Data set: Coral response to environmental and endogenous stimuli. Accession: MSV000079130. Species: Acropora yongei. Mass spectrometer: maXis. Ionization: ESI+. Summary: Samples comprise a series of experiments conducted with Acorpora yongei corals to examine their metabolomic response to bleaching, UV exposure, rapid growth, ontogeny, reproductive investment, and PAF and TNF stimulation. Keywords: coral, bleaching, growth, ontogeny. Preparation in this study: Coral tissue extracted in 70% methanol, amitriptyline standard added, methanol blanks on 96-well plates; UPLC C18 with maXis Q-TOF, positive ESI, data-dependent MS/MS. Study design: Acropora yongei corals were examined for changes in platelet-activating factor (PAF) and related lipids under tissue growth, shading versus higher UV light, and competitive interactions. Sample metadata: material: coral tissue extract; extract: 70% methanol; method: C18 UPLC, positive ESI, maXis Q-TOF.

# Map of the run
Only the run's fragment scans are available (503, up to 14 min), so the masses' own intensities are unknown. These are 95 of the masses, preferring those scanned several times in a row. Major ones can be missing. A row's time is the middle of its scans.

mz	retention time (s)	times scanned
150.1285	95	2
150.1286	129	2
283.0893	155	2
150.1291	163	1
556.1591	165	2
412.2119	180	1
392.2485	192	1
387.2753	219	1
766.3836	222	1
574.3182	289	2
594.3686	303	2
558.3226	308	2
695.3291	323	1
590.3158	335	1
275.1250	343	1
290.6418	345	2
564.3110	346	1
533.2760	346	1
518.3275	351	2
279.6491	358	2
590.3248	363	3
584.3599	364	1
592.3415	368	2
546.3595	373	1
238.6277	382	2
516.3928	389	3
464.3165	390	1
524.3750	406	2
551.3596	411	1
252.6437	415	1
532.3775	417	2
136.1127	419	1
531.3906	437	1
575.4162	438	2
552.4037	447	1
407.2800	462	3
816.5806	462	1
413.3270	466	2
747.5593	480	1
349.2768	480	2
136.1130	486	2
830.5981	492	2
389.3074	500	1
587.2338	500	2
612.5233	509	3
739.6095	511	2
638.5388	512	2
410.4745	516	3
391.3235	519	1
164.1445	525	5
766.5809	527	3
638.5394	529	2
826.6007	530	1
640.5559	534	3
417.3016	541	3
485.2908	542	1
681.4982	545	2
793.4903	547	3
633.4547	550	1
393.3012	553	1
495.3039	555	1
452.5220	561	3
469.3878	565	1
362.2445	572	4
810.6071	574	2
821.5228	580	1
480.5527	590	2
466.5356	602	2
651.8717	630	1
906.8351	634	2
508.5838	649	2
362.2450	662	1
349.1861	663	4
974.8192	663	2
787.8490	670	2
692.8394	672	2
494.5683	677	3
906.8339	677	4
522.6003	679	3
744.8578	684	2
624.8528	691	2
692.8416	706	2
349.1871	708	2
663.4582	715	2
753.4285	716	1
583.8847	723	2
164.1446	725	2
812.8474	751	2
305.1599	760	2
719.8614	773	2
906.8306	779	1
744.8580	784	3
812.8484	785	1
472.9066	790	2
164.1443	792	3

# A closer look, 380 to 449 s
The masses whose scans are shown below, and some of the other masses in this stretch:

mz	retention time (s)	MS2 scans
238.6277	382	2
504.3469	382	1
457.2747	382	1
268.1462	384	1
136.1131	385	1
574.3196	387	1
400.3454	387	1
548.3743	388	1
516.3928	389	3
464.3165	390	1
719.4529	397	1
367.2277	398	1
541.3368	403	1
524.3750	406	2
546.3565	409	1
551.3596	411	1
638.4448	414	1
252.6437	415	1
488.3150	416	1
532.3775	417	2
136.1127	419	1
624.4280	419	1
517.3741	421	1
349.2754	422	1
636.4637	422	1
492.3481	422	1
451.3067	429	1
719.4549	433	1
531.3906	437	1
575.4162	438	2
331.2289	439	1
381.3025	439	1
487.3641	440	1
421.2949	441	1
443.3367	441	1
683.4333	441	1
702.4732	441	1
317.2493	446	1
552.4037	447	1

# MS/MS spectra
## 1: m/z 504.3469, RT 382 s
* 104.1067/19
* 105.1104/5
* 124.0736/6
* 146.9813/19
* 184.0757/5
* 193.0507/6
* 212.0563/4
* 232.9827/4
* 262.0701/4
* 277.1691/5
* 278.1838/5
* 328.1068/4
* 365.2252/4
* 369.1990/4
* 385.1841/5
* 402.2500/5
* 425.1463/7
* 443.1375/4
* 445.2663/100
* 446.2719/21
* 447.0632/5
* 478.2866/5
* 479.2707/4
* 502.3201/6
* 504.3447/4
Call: Tentatively the lipid LPC O-16:0 (C24H52NO6P, [M+Na]+). A better scan would help confirm this.
Assigned peaks:
m/z 104.1067 C5H14NO+
m/z 124.0736 C5H11NNaO+
m/z 146.9813 C2H5NaO4P+
m/z 445.2663 C21H43NaO6P+ (C3H9N lost)
m/z 504.3447 C24H52NNaO6P+ (precursor)

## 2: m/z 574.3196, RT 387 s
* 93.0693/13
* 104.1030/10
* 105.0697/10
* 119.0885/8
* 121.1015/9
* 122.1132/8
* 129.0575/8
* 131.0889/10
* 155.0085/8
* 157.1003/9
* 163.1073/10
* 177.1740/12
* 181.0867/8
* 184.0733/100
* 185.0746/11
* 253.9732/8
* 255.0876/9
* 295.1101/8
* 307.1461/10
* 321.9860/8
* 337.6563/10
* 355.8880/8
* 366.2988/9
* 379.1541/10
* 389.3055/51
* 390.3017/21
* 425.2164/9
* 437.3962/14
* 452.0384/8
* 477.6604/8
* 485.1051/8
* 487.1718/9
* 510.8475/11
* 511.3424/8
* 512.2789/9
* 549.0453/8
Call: Tentatively the lipid LPS 22:4 (C28H48NO9P, [M+H]+). A better scan would help confirm this.
Assigned peaks:
m/z 93.0693 C7H9+
m/z 105.0697 C8H9+
m/z 121.1015 C9H13+
m/z 155.0085 C3H8O5P+
m/z 157.1003 C12H13+
m/z 181.0867 C10H13O3+
m/z 184.0733 C5H15NO4P+
m/z 255.0876 C12H15O6+
m/z 366.2988 C22H40NO3+
m/z 379.1541 C16H28O8P+
m/z 389.3055 C25H41O3+
m/z 390.3017 C24H40NO3+
m/z 512.2789 C26H43NO7P+ (C2H6O2 lost)

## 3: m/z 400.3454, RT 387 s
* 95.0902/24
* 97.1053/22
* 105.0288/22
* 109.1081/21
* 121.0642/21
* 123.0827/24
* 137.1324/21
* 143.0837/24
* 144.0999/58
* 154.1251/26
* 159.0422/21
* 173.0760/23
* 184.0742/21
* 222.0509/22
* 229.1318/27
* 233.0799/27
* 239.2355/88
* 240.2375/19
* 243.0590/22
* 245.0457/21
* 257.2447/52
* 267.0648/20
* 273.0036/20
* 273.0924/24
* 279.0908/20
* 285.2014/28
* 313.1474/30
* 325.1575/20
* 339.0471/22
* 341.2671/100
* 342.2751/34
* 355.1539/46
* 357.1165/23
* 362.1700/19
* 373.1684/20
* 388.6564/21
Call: Ion formula probably C23H46NO4+. Some main peaks are unassigned, so the spectrum may be mixed.

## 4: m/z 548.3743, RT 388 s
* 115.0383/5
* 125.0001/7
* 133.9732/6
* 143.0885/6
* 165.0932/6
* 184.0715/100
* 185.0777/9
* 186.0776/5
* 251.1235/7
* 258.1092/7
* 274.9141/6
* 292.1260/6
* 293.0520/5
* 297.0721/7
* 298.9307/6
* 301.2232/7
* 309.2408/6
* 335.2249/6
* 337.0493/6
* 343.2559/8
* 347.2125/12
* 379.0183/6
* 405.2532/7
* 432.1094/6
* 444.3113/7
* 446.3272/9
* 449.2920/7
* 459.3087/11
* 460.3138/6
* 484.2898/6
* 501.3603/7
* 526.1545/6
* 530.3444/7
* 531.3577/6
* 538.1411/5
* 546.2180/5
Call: Tentatively the lipid LPC 20:2 (C28H54NO7P, [M+H]+). A better scan would help confirm this.
Assigned peaks:
m/z 115.0383 C5H7O3+
m/z 125.0001 C2H6O4P+
m/z 184.0715 C5H15NO4P+
m/z 258.1092 C8H21NO6P+
m/z 309.2408 C19H33O3+
m/z 446.3272 C27H44NO4+
m/z 460.3138 C24H47NO5P+ (C4H8O2 lost)

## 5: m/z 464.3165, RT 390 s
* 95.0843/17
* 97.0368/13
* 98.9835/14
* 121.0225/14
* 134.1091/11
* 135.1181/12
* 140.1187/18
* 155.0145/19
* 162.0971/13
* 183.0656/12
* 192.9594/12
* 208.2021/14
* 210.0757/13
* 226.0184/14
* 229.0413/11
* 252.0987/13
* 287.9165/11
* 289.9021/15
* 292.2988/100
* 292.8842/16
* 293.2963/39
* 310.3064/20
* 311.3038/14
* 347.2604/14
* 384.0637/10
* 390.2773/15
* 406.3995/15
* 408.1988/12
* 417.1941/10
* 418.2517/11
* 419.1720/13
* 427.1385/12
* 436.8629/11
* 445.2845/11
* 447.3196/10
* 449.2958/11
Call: Ion formula C23H47NO6P+; adduct and structure open. A better scan would help confirm this.

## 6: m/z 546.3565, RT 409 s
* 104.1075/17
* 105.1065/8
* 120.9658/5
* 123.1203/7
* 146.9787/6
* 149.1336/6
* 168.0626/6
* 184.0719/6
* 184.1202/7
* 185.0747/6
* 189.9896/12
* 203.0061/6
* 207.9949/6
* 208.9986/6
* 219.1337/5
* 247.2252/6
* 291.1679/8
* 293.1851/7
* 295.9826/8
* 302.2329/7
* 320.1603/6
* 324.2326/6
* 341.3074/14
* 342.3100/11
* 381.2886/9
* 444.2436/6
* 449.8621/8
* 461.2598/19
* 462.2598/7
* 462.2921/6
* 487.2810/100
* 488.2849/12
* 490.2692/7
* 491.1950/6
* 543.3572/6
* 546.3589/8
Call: Tentatively the lipid LPC 18:0 (C26H54NO7P, [M+Na]+).
Assigned peaks:
m/z 104.1075 C5H14NO+
m/z 149.1336 C11H17+
m/z 168.0626 C6H11NNaO3+
m/z 247.2252 C14H31O3+
m/z 291.1679 C12H29NaO4P+
m/z 302.2329 C16H32NO4+
m/z 324.2326 C15H35NO4P+
m/z 444.2436 C20H40NNaO6P+
m/z 461.2598 C21H43NaO7P+ (C5H11N lost)
m/z 462.2598 C20H42NNaO7P+ (C6H12 lost)
m/z 462.2921 C21H46NNaO6P+ (C5H8O lost)
m/z 487.2810 C23H45NaO7P+ (C3H9N lost)
m/z 546.3589 C26H54NNaO7P+ (precursor)

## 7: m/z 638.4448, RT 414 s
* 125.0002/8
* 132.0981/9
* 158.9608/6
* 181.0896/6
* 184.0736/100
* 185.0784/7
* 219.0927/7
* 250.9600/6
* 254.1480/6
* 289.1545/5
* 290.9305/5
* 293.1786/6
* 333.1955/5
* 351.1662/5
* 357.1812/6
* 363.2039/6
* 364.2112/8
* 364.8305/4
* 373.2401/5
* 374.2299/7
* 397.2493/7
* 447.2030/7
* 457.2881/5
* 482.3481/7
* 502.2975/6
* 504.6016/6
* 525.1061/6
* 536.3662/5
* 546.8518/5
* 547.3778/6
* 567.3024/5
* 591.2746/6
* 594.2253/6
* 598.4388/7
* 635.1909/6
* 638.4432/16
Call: Tentatively the lipid PS O-26:0 (C32H64NO9P, [M+H]+). A better scan would help confirm this.
Assigned peaks:
m/z 125.0002 C2H6O4P+
m/z 289.1545 C14H26O4P+
m/z 374.2299 C15H37NO7P+
m/z 457.2881 C21H46O8P+
m/z 536.3662 C27H55NO7P+
m/z 547.3778 C29H56O7P+ (C3H9NO2 lost)
m/z 638.4432 C32H65NO9P+ (precursor)

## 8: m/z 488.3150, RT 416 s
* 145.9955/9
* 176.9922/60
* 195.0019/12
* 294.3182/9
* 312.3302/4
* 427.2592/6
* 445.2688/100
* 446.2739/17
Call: Tentatively the lipid LPE O-18:1 (C23H48NO6P, [M+Na]+). A better scan would help confirm this.
Assigned peaks:
m/z 176.9922 C3H7NaO5P+
m/z 195.0019 C3H9NaO6P+
m/z 294.3182 C20H40N+
m/z 427.2592 C21H41NaO5P+ (C2H7NO lost)
m/z 445.2688 C21H43NaO6P+ (C2H5N lost)

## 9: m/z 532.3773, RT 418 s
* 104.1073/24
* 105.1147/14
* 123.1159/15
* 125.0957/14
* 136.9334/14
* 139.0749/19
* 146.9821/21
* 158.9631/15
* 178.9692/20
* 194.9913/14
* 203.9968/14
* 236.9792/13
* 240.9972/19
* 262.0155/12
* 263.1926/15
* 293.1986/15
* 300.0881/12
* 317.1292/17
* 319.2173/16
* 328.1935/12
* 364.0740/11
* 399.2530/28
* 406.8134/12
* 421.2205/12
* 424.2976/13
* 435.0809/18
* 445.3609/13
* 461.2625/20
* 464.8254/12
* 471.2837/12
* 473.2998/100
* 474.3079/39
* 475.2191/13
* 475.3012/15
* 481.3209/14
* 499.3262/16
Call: Ion formula C26H56NNaO6P+; adduct and structure open. A better scan would help confirm this.

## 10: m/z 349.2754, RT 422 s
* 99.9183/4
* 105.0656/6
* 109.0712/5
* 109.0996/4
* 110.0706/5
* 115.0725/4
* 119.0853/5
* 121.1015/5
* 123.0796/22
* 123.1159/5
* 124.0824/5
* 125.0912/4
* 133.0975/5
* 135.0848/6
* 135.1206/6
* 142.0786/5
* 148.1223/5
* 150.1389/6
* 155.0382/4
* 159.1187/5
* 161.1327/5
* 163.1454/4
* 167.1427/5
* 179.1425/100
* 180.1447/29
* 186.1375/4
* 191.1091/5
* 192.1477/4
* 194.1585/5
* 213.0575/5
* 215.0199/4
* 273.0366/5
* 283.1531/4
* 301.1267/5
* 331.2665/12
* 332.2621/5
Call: Ion formula probably C22H37O3+.
Assigned peaks:
m/z 109.0996 C8H13+
m/z 119.0853 C9H11+
m/z 121.1015 C9H13+
m/z 123.0796 C8H11O+
m/z 123.1159 C9H15+
m/z 161.1327 C12H17+
m/z 167.1427 C11H19O+
m/z 179.1425 C12H19O+
m/z 331.2665 C22H35O2+ (H2O lost)
Candidates for C22H36O3 [M+H]+, with the chance of each:
12,15-Epoxy-13,14-dimethyleicosa-10,12,14-trienoic acid, CCCCCc1oc(C=CCCCCCCCCC(=O)O)c(C)c1C (0.14)
CCCC=Cc1oc(CCCCCCCCCCC(=O)O)c(C)c1C (0.05)
C=C(C)CC=CC1OC(C)(CC(=C)C(C)CC=CC(O)CO)CC1C (in silico) (0.03)
none of these (0.78)

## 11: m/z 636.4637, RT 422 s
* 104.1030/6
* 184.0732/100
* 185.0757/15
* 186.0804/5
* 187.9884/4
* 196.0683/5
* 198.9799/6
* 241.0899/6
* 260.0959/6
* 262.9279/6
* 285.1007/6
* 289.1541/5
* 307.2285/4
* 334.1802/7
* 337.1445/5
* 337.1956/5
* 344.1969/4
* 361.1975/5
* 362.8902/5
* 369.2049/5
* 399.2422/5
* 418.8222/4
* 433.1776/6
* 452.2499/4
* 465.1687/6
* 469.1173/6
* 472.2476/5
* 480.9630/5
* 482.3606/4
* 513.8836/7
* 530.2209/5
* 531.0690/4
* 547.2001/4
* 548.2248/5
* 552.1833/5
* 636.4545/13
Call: C33H67NO8P+; most likely C33H66NO8P as [M+H]+. No structure assigned.
Assigned peaks:
m/z 184.0732 C5H15NO4P+
m/z 198.9799 C7H4O5P+
m/z 289.1541 C14H26O4P+
m/z 307.2285 C19H31O3+
m/z 361.1975 C14H34O8P+
m/z 369.2049 C16H34O7P+
m/z 482.3606 C24H53NO6P+
m/z 636.4545 C33H67NO8P+ (precursor)

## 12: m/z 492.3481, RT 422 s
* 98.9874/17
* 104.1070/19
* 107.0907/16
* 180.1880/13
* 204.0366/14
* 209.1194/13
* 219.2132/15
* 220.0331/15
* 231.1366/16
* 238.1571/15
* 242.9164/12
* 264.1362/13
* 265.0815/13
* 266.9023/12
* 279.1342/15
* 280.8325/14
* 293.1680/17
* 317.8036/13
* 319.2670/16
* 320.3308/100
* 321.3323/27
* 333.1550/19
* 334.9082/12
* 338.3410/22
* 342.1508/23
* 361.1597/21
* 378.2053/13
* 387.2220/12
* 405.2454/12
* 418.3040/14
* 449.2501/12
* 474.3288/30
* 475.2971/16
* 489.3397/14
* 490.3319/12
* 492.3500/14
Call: Ion formula probably C25H51NO6P+. A better scan would help confirm this.

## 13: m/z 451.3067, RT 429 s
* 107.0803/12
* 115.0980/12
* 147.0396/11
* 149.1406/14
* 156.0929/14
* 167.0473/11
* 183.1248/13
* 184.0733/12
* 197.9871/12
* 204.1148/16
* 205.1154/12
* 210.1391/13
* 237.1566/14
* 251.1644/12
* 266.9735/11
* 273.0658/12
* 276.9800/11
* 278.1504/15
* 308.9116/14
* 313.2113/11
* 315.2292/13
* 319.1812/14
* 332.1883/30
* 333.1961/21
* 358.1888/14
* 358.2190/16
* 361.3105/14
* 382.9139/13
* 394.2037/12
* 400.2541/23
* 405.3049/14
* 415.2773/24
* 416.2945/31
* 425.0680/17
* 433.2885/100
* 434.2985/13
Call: Ion formula probably C24H44NaO6+. A better scan would help confirm this.

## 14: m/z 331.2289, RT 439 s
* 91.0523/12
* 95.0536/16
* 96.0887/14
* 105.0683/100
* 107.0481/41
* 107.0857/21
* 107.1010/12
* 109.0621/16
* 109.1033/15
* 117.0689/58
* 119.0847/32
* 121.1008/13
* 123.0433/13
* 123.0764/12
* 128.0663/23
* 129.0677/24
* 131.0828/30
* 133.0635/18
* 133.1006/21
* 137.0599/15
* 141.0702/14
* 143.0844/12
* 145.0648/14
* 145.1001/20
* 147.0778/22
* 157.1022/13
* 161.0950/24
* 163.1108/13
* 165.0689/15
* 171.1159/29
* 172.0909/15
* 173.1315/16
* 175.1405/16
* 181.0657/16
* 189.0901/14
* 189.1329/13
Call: Ion formula probably C21H31O3+.
Assigned peaks:
m/z 91.0523 C7H7+
m/z 105.0683 C8H9+
m/z 107.0481 C7H7O+
m/z 107.0857 C8H11+
m/z 117.0689 C9H9+
m/z 119.0847 C9H11+
m/z 121.1008 C9H13+
m/z 123.0433 C7H7O2+
m/z 133.0635 C9H9O+
m/z 133.1006 C10H13+
m/z 137.0599 C8H9O2+
m/z 141.0702 C11H9+
m/z 143.0844 C11H11+
m/z 145.0648 C10H9O+
m/z 145.1001 C11H13+
m/z 157.1022 C12H13+
m/z 161.0950 C11H13O+
m/z 163.1108 C11H15O+
m/z 165.0689 C13H9+
m/z 171.1159 C13H15+
m/z 173.1315 C13H17+
m/z 181.0657 C13H9O+
m/z 189.0901 C12H13O2+
Candidates for C21H30O3 [M+H]+, with the chance of each:
Bezisterim, C#CC1(O)CCC2C3C(O)C=C4CC(O)CCC4(C)C3CCC21C (0.10)
Diendiol, CC12CC(O)C3C(CCC4=CC(=O)CCC43C)C1CCC2=CCO (0.03)
none of these (0.87)

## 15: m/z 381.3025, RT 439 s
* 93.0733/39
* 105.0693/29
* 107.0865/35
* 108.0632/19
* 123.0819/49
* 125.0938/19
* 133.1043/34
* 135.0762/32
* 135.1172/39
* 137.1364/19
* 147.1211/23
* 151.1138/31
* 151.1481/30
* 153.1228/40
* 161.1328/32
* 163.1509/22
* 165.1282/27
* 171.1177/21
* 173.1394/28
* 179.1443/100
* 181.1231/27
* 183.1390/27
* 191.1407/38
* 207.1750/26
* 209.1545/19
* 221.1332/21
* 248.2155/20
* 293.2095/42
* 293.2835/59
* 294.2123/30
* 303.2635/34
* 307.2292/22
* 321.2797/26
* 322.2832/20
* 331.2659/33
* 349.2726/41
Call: Ion formula probably C23H41O4+. A better scan would help confirm this.
Assigned peaks:
m/z 105.0693 C8H9+
m/z 107.0865 C8H11+
m/z 123.0819 C8H11O+
m/z 135.1172 C10H15+
m/z 151.1481 C11H19+
m/z 161.1328 C12H17+
m/z 165.1282 C11H17O+
m/z 171.1177 C13H15+
m/z 179.1443 C12H19O+
m/z 181.1231 C11H17O2+
m/z 183.1390 C11H19O2+
m/z 207.1750 C14H23O+
m/z 209.1545 C13H21O2+
m/z 293.2095 C18H29O3+ (C5H12O lost)
m/z 293.2835 C20H37O+ (C3H4O3 lost)
m/z 307.2292 C19H31O3+ (C4H10O lost)
m/z 321.2797 C21H37O2+ (C2H4O2 lost)
m/z 331.2659 C22H35O2+
m/z 349.2726 C22H37O3+ (CH4O lost)

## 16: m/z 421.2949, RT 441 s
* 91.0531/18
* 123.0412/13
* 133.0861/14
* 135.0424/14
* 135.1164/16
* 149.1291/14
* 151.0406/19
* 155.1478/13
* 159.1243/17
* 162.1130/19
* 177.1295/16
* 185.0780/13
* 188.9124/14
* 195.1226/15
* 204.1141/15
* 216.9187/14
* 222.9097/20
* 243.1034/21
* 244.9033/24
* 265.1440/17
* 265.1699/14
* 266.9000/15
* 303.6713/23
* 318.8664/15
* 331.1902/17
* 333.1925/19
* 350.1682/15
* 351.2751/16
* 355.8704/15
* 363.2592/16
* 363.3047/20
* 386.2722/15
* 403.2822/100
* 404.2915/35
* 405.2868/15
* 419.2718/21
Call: Ion formula probably C25H41O5+. A better scan would help confirm this. Some main peaks are unassigned, so the spectrum may be mixed.

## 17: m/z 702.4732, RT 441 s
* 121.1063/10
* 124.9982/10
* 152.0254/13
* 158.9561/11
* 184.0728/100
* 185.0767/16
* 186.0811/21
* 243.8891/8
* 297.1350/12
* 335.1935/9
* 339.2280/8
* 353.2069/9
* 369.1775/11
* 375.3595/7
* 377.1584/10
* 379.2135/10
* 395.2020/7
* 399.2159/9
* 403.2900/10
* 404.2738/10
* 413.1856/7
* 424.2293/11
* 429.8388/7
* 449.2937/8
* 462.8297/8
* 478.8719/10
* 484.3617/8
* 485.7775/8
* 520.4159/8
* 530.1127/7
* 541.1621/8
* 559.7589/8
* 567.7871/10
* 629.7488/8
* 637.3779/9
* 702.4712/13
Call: Ion formula probably C37H69NO9P+.
Assigned peaks:
m/z 124.9982 C2H6O4P+
m/z 184.0728 C5H15NO4P+
m/z 297.1350 C15H21O6+
m/z 375.3595 C26H47O+
m/z 379.2135 C21H31O6+
m/z 399.2159 C17H36O8P+
m/z 449.2937 C26H41O6+
m/z 484.3617 C27H50NO6+
m/z 702.4712 C37H69NO9P+ (precursor)

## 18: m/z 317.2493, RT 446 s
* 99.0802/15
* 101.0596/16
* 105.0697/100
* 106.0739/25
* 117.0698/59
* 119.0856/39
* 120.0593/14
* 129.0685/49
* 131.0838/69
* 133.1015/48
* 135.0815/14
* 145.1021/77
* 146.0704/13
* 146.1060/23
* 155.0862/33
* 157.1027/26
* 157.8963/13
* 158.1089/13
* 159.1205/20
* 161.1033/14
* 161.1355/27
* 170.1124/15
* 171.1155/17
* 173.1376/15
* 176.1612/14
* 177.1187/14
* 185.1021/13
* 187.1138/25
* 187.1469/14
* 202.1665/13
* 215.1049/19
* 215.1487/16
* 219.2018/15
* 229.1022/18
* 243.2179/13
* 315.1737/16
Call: Ion formula probably C21H33O2+.
Assigned peaks:
m/z 99.0802 C6H11O+
m/z 101.0596 C5H9O2+
m/z 105.0697 C8H9+
m/z 117.0698 C9H9+
m/z 119.0856 C9H11+
m/z 129.0685 C10H9+
m/z 131.0838 C10H11+
m/z 133.1015 C10H13+
m/z 135.0815 C9H11O+
m/z 145.1021 C11H13+
m/z 155.0862 C12H11+
m/z 157.1027 C12H13+
m/z 171.1155 C13H15+
m/z 187.1138 C13H15O+
m/z 187.1469 C14H19+
Candidates for C21H32O2 [M+H]+, with the chance of each:
Norboletone, CCC1(O)CCC2C3CCC4=CC(=O)CCC4C3CCC21CC (0.25)
none of these (0.75)

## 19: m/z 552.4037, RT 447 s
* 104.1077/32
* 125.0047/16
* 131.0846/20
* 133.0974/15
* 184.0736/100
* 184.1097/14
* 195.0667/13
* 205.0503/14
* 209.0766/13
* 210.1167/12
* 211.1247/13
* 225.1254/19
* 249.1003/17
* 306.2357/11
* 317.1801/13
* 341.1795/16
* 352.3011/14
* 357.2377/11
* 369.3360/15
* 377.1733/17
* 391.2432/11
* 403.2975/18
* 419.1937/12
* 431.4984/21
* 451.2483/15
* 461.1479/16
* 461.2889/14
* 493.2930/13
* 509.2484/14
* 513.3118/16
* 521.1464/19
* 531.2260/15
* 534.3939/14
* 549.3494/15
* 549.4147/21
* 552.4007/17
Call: Ion formula probably C28H59NO7P+.

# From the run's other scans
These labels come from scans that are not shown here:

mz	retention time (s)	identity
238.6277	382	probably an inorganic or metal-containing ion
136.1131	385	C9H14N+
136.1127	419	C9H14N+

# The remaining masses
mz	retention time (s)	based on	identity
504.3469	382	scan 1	tentatively LPC O-16:0, C24H52NO6P [M+Na]+
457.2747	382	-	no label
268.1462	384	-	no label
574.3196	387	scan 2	tentatively LPS 22:4, C28H48NO9P [M+H]+
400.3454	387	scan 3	tentatively C23H46NO4+ (the spectrum may be mixed)
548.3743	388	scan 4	tentatively LPC 20:2, C28H54NO7P [M+H]+
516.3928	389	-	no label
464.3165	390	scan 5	probably C23H47NO6P+
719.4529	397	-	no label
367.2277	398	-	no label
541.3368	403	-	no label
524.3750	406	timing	probably [M+H]+ of the molecule that gives 546.3565 (tentatively LPC 18:0)
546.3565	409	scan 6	tentatively LPC 18:0, C26H54NO7P [M+Na]+
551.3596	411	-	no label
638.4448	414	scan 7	tentatively PS O-26:0, C32H64NO9P [M+H]+
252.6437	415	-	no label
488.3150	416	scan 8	tentatively LPE O-18:1, C23H48NO6P [M+Na]+
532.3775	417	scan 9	probably C26H56NNaO6P+
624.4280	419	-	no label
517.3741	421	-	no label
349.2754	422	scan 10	tentatively C22H37O3+
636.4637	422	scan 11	probably C33H66NO8P [M+H]+
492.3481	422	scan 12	tentatively C25H51NO6P+
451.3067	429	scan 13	tentatively C24H44NaO6+
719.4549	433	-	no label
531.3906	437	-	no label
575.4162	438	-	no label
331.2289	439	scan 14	tentatively C21H31O3+
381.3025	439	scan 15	tentatively C23H41O4+
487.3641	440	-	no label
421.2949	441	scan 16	tentatively C25H41O5+ (the spectrum may be mixed)
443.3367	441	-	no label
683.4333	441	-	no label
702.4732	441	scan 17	tentatively C37H69NO9P+
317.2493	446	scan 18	tentatively C21H33O2+
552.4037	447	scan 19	tentatively C28H59NO7P+

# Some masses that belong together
- At 409 s, 2 masses probably come from one molecule, tentatively LPC 18:0 (C26H54NO7P): 546.3565 [M+Na]+ and 524.3750 [M+H]+.